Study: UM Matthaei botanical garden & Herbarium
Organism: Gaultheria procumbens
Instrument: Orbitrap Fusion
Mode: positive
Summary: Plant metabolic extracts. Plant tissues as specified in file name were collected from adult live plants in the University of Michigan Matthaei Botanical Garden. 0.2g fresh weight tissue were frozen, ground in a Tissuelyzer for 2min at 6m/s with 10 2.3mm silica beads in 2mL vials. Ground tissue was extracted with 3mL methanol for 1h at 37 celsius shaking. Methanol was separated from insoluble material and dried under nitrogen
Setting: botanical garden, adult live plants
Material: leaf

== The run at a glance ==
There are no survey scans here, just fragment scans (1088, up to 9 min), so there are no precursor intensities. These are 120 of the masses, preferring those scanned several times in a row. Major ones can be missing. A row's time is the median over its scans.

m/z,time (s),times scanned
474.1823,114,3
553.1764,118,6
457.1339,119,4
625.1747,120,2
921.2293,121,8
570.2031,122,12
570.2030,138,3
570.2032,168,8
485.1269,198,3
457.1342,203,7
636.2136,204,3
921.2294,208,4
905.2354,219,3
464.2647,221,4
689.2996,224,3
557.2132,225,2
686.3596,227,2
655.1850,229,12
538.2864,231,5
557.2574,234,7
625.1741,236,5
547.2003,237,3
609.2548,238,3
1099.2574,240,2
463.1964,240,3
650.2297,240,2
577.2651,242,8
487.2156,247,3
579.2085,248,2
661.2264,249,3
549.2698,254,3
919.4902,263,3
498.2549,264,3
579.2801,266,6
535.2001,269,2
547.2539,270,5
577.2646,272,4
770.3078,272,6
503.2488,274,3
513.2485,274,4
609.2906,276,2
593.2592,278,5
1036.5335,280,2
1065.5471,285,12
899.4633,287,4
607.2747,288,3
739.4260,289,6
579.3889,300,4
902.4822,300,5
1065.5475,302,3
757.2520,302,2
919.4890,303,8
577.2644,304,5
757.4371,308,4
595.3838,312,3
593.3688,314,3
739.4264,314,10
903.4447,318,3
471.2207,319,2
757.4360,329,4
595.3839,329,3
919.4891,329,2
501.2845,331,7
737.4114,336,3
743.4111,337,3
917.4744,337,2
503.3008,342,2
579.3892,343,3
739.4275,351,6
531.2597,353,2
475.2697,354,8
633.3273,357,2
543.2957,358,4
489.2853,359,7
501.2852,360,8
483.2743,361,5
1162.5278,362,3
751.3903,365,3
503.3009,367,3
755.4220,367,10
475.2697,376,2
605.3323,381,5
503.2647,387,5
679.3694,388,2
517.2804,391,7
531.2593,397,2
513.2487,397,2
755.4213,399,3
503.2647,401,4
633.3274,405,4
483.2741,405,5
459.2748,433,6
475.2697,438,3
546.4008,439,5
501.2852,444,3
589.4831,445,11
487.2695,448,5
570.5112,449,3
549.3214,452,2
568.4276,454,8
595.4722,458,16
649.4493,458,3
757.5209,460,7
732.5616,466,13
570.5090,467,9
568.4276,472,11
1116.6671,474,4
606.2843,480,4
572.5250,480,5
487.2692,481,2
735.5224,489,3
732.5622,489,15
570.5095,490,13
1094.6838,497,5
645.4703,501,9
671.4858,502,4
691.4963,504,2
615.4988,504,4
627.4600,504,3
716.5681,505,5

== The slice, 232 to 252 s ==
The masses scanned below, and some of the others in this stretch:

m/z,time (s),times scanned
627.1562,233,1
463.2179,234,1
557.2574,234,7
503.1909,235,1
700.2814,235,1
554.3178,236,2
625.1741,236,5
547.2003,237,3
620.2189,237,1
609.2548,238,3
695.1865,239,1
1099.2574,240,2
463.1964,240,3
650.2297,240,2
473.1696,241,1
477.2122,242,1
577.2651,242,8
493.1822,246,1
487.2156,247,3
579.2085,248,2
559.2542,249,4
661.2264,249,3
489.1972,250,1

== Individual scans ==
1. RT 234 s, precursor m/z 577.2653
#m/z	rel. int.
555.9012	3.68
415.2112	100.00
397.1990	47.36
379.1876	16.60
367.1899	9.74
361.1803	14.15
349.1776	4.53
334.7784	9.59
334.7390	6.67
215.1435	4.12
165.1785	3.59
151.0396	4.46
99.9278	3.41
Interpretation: Neutral losses: C6H10O5 to 415.2112. Ion formula probably C30H41O11+. The call may need more than this one scan. Estimated probability 0.62.

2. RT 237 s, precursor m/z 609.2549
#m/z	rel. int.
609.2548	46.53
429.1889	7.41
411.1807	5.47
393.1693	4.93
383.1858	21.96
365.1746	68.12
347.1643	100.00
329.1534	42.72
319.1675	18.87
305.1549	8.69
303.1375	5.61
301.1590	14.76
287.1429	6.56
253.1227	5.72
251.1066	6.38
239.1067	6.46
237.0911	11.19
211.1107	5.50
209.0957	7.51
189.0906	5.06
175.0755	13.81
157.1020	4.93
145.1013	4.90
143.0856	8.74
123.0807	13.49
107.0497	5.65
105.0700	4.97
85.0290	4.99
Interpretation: Ion C30H41O13+, likely [M+H]+ of C30H40O13; structure open. Estimated probability 0.83.

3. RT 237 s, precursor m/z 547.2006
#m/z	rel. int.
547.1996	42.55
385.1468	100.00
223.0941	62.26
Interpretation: Ion C22H36NaO14+, likely [M+Na]+ of C22H36O14; structure open. Estimated probability 0.97.

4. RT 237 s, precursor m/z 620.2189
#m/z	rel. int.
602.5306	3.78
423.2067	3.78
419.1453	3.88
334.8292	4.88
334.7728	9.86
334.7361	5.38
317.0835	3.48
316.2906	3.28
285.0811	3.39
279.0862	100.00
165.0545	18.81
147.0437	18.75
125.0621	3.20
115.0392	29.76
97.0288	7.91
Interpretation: Ion C26H38NO16+, likely [M+NH4]+ of C26H34O16; structure open. Estimated probability 0.74.

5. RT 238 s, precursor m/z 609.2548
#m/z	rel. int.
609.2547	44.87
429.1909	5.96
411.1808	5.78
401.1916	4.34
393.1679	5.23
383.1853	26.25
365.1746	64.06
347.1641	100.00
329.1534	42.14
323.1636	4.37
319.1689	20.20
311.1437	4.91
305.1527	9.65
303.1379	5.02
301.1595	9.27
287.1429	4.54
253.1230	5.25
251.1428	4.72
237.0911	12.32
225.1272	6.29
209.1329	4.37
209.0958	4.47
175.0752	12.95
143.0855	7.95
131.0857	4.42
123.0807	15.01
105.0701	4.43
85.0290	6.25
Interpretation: Ion C30H41O13+, likely [M+H]+ of C30H40O13; structure open. Estimated probability 0.83.

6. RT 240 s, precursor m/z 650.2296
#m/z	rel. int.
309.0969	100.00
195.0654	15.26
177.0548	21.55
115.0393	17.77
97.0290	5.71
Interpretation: Ion C27H40NO17+, likely [M+NH4]+ of C27H36O17; structure open. Estimated probability 0.92.

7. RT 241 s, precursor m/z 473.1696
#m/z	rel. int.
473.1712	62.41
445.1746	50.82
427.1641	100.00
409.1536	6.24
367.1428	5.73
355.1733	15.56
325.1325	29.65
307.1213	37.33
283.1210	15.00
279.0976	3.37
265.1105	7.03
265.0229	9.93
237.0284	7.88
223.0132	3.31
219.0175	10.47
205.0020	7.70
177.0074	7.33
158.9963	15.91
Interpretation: Reads as metal adduct ion. Estimated probability 0.50.

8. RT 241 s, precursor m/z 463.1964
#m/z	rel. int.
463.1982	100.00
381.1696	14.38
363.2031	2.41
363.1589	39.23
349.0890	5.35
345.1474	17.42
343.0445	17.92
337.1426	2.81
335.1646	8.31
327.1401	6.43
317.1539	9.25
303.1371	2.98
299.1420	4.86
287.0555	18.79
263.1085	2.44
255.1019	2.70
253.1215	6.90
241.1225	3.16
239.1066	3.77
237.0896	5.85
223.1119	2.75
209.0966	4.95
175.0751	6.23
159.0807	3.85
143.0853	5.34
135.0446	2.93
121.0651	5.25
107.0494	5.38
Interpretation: Ion C24H31O9+, likely [M+H]+ of C24H30O9; structure open. Estimated probability 0.78.

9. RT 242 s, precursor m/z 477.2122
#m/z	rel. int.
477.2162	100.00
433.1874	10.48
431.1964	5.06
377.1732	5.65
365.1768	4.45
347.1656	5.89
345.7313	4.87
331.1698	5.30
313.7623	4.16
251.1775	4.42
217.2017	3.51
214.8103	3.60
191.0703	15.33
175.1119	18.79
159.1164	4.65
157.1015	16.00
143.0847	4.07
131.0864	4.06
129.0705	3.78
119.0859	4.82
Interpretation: By mass alone: 159.1164 C12H15+, 157.1015 C12H13+, 131.0864 C10H11+, 129.0705 C10H9+, 119.0859 C9H11+. No formula scored well. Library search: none.

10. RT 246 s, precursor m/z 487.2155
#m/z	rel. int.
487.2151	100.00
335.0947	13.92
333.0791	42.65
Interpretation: Tentatively C=CC(C)(CCC=C(C)CO)OC1OC(COC2OCC(O)C(O)C2O)C(O)C(O)C1O or a related isomer (C21H36O11, [M+Na]+). Estimated probability 0.52.
Ranked candidates for C21H36O11 [M+Na]+:
C=CC(C)(CCC=C(C)CO)OC1OC(COC2OCC(O)C(O)C2O)C(O)C(O)C1O 17%
other 83%

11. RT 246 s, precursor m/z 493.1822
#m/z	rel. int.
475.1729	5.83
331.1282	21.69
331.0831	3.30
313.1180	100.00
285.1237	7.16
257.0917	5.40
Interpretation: Neutral losses: C6H10O5 to 331.1282, C6H12O6 to 313.1180. Ion formula probably C23H29N2O10+. Estimated probability 0.73.

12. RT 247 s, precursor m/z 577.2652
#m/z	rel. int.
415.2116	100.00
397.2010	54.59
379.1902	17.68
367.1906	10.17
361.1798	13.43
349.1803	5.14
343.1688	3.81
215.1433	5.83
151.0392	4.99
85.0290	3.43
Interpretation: Ion C30H41O11+, likely [M+H]+ of C30H40O11; structure open. Estimated probability 0.95.

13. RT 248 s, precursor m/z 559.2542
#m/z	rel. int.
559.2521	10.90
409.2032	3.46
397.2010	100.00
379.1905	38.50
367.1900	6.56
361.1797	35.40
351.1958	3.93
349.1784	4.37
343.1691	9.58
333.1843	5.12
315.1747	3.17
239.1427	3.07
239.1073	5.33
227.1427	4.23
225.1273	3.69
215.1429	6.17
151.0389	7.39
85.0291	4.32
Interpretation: Ion formula C30H39O10+; adduct and structure open. Estimated probability 0.99.

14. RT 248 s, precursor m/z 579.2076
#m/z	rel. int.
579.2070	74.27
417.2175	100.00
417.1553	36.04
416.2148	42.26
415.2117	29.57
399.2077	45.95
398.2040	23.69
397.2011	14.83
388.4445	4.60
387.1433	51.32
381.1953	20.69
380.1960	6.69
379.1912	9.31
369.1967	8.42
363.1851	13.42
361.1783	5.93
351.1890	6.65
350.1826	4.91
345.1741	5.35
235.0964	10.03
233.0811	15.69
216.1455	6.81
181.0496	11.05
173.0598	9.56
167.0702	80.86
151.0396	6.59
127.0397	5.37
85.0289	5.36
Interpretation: Neutral losses: C6H10O5 to 417.1553. Ion formula probably C28H35O13+. Estimated probability 0.83.

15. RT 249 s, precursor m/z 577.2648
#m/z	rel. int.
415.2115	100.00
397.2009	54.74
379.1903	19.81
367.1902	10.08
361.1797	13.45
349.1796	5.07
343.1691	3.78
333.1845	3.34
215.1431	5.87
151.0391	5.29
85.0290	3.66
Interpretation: Ion C30H41O11+, likely [M+H]+ of C30H40O11; structure open. Estimated probability 0.95.

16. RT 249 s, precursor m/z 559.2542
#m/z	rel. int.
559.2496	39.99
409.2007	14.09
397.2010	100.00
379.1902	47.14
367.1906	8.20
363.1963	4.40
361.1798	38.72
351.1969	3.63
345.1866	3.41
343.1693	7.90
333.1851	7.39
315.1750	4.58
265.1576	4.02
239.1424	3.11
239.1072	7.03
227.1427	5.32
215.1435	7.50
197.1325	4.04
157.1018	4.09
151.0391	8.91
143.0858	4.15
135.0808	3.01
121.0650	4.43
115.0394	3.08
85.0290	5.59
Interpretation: Ion formula C30H39O10+; adduct and structure open. Estimated probability 0.99.

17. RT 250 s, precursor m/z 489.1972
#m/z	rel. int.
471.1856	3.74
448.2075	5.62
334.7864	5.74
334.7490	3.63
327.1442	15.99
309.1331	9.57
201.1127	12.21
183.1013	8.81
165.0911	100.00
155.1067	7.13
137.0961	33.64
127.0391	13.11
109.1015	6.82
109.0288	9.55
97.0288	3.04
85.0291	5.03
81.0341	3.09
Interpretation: Ion formula C22H33O12+; adduct and structure open. Estimated probability 0.93.

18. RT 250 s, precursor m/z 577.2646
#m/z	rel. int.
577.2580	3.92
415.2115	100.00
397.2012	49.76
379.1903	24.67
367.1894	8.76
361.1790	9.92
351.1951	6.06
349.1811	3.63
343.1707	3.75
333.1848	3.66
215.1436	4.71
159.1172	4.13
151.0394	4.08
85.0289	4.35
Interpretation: Ion C30H41O11+, likely [M+H]+ of C30H40O11; structure open. Estimated probability 0.95.

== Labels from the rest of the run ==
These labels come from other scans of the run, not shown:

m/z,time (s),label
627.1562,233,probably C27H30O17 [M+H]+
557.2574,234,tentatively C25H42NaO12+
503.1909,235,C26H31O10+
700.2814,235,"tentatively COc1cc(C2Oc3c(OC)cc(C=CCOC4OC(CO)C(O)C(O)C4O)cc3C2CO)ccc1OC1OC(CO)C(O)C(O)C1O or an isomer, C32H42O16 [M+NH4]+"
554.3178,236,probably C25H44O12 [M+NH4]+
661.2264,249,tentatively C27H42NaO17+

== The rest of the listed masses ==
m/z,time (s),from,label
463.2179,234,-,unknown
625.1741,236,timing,probably [M+Na]+ of the molecule that gives 620.2189 (C26H34O16)
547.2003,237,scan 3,probably C22H36O14 [M+Na]+
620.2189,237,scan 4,probably C26H34O16 [M+NH4]+
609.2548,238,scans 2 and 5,probably C30H40O13 [M+H]+
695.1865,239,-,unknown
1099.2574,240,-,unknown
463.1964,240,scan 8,probably C24H30O9 [M+H]+
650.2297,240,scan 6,probably C27H36O17 [M+NH4]+
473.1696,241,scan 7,probably a metal adduct ion
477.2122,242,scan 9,unknown
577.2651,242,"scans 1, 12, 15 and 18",probably C30H40O11 [M+H]+
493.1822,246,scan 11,tentatively C23H29N2O10+
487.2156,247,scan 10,"tentatively C=CC(C)(CCC=C(C)CO)OC1OC(COC2OCC(O)C(O)C2O)C(O)C(O)C1O or an isomer, C21H36O11 [M+Na]+"
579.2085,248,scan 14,tentatively C28H35O13+
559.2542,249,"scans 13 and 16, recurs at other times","C30H39O10+ (perhaps background, or a peak's tail)"
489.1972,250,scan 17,C22H33O12+

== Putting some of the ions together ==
- At 237 s, 2 masses probably come from one molecule, C26H34O16: 620.2189 [M+NH4]+ and 625.1741 [M+Na]+.